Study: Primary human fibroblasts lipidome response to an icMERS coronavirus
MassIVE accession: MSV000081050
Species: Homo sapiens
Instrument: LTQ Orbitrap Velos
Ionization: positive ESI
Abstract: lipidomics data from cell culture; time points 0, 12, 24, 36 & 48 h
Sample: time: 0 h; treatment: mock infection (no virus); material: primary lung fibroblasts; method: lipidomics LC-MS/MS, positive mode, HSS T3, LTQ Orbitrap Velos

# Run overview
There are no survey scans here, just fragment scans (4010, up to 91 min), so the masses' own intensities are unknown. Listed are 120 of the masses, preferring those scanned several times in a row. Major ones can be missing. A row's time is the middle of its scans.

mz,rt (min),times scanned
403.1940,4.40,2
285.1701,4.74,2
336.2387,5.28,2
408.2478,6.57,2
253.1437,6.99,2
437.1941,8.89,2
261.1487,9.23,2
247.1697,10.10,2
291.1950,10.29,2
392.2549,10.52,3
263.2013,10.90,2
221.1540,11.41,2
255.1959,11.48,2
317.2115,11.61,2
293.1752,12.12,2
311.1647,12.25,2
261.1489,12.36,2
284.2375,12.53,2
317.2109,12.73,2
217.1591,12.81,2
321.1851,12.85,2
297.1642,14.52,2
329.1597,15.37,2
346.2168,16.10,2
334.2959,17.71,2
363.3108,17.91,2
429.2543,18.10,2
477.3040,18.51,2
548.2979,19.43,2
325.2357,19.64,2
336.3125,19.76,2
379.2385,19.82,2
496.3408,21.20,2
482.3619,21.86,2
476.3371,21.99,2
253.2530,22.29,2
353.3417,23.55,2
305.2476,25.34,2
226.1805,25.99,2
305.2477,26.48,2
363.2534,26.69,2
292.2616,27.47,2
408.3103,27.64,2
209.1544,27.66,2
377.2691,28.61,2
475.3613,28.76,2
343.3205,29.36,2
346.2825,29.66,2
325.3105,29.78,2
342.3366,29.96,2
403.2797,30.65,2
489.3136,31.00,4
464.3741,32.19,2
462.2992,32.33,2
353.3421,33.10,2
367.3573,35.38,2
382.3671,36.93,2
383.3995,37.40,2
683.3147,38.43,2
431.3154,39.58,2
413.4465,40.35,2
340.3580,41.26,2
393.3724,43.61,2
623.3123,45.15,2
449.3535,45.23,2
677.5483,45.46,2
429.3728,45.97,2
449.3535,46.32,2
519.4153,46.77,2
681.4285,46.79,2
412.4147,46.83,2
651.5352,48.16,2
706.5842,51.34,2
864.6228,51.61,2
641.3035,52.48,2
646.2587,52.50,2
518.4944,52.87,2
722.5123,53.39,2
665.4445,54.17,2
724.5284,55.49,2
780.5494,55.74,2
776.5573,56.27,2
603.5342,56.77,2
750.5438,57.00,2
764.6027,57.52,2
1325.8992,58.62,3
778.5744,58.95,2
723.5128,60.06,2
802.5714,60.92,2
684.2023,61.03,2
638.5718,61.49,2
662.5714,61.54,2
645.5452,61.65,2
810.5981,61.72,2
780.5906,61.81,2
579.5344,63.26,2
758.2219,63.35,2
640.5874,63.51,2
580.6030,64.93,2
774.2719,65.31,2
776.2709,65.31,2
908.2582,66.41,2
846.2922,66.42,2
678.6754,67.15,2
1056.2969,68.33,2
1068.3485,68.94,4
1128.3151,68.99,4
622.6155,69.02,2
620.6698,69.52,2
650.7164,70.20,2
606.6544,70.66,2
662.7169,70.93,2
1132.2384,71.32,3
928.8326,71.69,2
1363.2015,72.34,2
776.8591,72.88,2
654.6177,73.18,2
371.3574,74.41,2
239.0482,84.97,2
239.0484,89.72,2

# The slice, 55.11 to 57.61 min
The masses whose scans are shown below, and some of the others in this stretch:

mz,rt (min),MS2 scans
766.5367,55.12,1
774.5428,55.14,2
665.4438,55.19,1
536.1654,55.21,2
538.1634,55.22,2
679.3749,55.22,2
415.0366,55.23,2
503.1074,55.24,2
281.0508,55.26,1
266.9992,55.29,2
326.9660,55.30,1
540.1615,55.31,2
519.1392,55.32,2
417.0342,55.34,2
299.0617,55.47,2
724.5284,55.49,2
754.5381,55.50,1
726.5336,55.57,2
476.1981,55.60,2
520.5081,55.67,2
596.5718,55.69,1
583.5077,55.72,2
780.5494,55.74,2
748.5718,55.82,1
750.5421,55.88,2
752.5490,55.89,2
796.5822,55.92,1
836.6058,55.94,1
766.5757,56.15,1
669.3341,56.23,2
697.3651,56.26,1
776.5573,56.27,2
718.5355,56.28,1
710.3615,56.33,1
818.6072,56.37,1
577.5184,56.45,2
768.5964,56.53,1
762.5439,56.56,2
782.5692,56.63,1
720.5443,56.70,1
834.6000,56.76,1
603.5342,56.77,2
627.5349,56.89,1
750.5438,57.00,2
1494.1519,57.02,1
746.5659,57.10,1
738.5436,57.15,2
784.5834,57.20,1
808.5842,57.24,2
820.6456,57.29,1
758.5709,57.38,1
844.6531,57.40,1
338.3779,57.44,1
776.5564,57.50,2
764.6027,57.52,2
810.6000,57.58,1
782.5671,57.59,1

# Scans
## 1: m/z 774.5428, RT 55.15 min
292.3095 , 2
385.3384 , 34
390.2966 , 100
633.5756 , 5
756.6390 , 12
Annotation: The ion is C45H77NO7P+. A better scan would help confirm this.

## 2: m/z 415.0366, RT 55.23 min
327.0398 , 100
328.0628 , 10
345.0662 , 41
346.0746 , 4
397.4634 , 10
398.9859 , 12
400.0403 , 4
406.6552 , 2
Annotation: Likely inorganic or metal-containing ion. A better scan would help confirm this. Estimated probability 0.78.

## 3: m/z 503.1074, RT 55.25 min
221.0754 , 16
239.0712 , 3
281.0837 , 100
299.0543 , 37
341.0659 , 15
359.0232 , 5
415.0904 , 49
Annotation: Likely siloxane background ion. A better scan would help confirm this. Estimated probability 0.93.

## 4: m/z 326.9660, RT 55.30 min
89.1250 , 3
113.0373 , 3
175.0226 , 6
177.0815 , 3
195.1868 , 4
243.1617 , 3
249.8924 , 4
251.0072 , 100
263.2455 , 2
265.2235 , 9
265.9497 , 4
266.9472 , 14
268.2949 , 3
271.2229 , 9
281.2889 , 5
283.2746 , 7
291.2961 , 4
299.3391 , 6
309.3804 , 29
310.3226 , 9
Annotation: Likely inorganic or metal-containing ion. A better scan would help confirm this. Estimated probability 0.71.

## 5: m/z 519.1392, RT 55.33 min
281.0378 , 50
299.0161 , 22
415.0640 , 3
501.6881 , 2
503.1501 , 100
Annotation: Likely siloxane background ion. A better scan would help confirm this. Estimated probability 0.93.

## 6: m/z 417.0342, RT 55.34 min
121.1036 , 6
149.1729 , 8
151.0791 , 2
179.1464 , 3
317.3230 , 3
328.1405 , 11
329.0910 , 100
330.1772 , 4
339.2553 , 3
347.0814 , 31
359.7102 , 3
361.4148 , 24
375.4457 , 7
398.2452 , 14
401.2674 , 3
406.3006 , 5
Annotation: Likely inorganic or metal-containing ion. A better scan would help confirm this. Estimated probability 0.78.

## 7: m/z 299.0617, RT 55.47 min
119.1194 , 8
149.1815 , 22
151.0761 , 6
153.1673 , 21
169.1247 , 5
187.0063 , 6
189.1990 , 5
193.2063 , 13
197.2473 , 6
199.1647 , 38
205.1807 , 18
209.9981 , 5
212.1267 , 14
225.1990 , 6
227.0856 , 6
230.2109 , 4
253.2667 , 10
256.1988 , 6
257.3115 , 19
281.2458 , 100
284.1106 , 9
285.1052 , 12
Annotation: Ion formula probably C12H16N2O3PS+. A better scan would help confirm this. Some main peaks are unassigned, so the spectrum may be mixed.

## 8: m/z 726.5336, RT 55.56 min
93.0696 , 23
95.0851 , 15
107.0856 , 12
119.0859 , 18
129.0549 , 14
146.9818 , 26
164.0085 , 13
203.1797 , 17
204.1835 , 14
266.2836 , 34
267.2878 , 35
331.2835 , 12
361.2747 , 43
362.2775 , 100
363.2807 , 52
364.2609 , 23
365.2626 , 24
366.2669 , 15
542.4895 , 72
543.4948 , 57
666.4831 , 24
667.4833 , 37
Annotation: By mass alone: 129.0549 C6H9O3+, 119.0859 C9H11+, 107.0856 C8H11+, 95.0851 C7H11+, 93.0696 C7H9+.

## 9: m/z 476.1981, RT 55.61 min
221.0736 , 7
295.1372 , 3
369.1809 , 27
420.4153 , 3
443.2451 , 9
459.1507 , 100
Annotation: Likely siloxane background ion. A better scan would help confirm this. Estimated probability 0.93.

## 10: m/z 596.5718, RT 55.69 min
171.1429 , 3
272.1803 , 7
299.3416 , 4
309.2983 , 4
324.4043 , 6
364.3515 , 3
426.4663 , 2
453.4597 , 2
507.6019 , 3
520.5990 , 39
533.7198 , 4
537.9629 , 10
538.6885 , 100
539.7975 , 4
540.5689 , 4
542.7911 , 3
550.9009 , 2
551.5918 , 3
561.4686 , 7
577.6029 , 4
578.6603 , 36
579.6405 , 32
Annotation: Likely inorganic or metal-containing ion. Estimated probability 0.65.

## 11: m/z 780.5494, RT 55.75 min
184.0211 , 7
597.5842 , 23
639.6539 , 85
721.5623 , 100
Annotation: The ion is C42H80NNaO8P+. A better scan would help confirm this.

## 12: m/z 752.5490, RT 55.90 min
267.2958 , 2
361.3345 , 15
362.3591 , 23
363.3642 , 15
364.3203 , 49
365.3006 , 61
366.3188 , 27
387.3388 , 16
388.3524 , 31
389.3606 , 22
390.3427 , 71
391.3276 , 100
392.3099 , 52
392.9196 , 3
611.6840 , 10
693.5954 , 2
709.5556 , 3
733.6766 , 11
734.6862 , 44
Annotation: Ion formula probably C43H77NO7P+. What was isolated is the M+2 isotope of that ion.

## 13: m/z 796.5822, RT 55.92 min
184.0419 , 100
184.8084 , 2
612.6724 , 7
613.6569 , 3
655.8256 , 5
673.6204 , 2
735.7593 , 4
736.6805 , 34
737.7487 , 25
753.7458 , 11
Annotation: Ion formula probably C45H83NO8P+. A better scan would help confirm this.

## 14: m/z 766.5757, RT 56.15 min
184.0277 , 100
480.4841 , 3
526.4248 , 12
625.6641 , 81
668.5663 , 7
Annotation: Ion formula probably C44H81NO7P+. Estimated probability 0.72.
Fragment ions:
- 184.0277 = C8H9O3P+•

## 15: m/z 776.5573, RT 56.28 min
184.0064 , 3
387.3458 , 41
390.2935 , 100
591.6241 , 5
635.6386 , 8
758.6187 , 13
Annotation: A weak lead: PE 40:5, C45H80NO8P, [M+H-H2O]+. Estimated probability 0.53.
Fragment ions:
- 387.3458 = C23H47O4+

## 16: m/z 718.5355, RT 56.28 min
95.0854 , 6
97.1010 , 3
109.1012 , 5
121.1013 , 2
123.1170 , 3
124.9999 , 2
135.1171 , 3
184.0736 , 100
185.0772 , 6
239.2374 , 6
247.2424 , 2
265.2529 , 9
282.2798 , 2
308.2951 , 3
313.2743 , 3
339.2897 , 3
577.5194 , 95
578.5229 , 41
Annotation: The ion is C39H77NO8P+. Estimated probability 1.00.
Fragment ions:
- 95.0854 = C7H11+
- 109.1012 = C8H13+
- 184.0736 = C5H15NO4P+
- 239.2374 = C16H31O+
- 265.2529 = C18H33O+
- 577.5194 = C37H69O4+

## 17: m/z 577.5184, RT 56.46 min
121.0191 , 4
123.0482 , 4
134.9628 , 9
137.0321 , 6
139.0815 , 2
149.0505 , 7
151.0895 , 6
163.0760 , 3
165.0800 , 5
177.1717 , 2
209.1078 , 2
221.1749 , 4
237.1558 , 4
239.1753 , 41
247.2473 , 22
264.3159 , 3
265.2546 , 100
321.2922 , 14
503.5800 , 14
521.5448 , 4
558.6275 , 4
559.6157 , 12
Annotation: Ion formula probably C37H69O4+.

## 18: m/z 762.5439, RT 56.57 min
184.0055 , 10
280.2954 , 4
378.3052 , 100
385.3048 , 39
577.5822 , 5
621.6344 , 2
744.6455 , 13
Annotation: The ion is C44H77NO7P+. Estimated probability 0.97. Likely class: Glycerophospholipids. A better scan would help confirm this.

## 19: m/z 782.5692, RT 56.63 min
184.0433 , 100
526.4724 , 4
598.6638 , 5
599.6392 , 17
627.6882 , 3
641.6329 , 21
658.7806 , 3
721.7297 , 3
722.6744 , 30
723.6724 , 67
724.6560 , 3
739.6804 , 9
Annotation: Probably PC 36:4, C44H80NO8P, as [M+H]+. Some main peaks are unassigned, so the spectrum may be mixed.

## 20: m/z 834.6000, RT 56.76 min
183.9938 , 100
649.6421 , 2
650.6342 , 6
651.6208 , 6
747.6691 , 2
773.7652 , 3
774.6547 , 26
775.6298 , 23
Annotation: Ion C48H85NO8P+, likely [M+H]+ of C48H84NO8P; structure open. A better scan would help confirm this. Estimated probability 0.71.

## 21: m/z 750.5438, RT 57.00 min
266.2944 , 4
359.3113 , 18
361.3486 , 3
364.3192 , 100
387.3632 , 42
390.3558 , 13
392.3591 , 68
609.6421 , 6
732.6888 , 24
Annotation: The ion is C43H77NO7P+. A better scan would help confirm this. Estimated probability 0.98.
Fragment ions:
- 364.3192 = C23H42NO2+
- 387.3632 = C27H47O+
- 390.3558 = C22H48NO4+

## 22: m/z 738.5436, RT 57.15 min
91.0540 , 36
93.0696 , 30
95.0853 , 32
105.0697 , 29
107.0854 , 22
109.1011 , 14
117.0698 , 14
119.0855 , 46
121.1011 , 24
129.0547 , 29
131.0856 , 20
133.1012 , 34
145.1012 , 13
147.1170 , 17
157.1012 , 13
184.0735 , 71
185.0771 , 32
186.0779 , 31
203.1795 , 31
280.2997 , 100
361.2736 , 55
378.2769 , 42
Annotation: Level 3: PC O-34:5 | C42H76NO7P | [M+H]+. Only the total of carbons and double bonds is known.
Fragment ions:
- 91.0540 = C7H7+
- 93.0696 = C7H9+
- 95.0853 = C7H11+
- 105.0697 = C8H9+
- 107.0854 = C8H11+
- 109.1011 = C8H13+
- 117.0698 = C9H9+
- 119.0855 = C9H11+
- 121.1011 = C9H13+
- 129.0547 = C6H9O3+
- 131.0856 = C10H11+
- 133.1012 = C10H13+
- 145.1012 = C11H13+
- 147.1170 = C11H15+
- 157.1012 = C12H13+
- 184.0735 = C5H15NO4P+
- 203.1795 = C15H23+
- 280.2997 = C19H38N+
- 361.2736 = C23H37O3+

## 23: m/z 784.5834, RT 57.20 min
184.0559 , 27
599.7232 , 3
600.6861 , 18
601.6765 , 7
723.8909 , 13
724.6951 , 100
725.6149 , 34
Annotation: Ion formula probably C44H83NO8P+. Some main peaks are unassigned, so the spectrum may be mixed.

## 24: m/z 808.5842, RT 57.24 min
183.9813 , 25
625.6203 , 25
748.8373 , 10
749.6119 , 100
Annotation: Ion formula probably C46H83NO8P+.

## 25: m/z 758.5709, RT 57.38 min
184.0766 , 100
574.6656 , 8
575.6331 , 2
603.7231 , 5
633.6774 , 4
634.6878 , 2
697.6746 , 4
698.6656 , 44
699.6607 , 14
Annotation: [M+H]+ of PC 34:2, C42H80NO8P. Estimated probability 1.00.
Fragment ions:
- 184.0766 = C12H10NO+

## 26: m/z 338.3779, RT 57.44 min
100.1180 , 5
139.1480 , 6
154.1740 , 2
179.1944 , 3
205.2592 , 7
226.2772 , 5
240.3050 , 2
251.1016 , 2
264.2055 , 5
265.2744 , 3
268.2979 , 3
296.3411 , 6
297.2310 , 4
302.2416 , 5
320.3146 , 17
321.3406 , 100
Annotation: Ion formula probably C23H48N+.

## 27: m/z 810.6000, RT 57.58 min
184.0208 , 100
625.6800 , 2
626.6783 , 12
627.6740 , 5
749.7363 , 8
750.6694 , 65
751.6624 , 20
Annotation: Ion formula probably C46H85NO8P+.

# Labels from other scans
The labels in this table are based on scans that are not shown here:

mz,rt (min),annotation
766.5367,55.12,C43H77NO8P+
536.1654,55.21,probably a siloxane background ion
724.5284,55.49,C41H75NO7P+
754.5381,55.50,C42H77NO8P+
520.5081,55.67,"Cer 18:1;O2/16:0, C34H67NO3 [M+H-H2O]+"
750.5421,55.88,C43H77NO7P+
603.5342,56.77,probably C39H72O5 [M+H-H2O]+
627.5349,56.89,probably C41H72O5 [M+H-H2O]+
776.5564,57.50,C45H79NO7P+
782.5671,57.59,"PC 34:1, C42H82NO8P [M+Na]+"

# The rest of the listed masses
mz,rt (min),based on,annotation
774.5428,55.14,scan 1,probably C45H77NO7P+
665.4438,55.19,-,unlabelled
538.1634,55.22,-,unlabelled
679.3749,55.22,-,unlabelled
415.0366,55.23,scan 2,probably an inorganic or metal-containing ion
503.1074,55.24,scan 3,probably a siloxane background ion
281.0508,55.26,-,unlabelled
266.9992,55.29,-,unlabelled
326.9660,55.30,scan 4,probably an inorganic or metal-containing ion
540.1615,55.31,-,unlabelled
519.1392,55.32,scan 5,probably a siloxane background ion
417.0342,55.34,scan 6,probably an inorganic or metal-containing ion
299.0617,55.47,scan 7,tentatively C12H16N2O3PS+ (the spectrum may be mixed)
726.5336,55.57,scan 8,unlabelled
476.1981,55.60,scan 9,probably a siloxane background ion
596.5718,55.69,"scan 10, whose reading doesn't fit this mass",unlabelled
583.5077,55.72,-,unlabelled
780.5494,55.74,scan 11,probably C42H80NNaO8P+
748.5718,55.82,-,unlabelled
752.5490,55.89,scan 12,perhaps an isotope peak of C43H77NO7P+
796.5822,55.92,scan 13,tentatively C45H83NO8P+
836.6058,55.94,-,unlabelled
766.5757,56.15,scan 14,tentatively C44H81NO7P+
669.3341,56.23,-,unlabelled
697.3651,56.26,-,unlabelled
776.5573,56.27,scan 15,"tentatively PE 40:5, C45H80NO8P [M+H-H2O]+"
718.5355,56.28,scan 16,C39H77NO8P+
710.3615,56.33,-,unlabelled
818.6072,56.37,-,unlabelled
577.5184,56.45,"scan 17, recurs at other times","tentatively C37H69O4+ (perhaps background, or a peak's tail)"
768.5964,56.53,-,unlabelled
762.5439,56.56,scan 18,probably C44H77NO7P+
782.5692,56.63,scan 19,"likely PC 36:4, C44H80NO8P [M+H]+ (the spectrum may be mixed)"
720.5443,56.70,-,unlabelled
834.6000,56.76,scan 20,probably C48H84NO8P [M+H]+
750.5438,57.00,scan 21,probably C43H77NO7P+
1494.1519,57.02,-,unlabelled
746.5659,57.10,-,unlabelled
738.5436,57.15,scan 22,"PC O-34:5, C42H76NO7P [M+H]+"
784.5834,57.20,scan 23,tentatively C44H83NO8P+ (the spectrum may be mixed)
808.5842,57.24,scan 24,tentatively C46H83NO8P+
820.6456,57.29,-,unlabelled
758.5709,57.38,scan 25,"PC 34:2, C42H80NO8P [M+H]+"
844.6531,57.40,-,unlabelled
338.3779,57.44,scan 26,tentatively C23H48N+
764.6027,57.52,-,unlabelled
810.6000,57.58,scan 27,tentatively C46H85NO8P+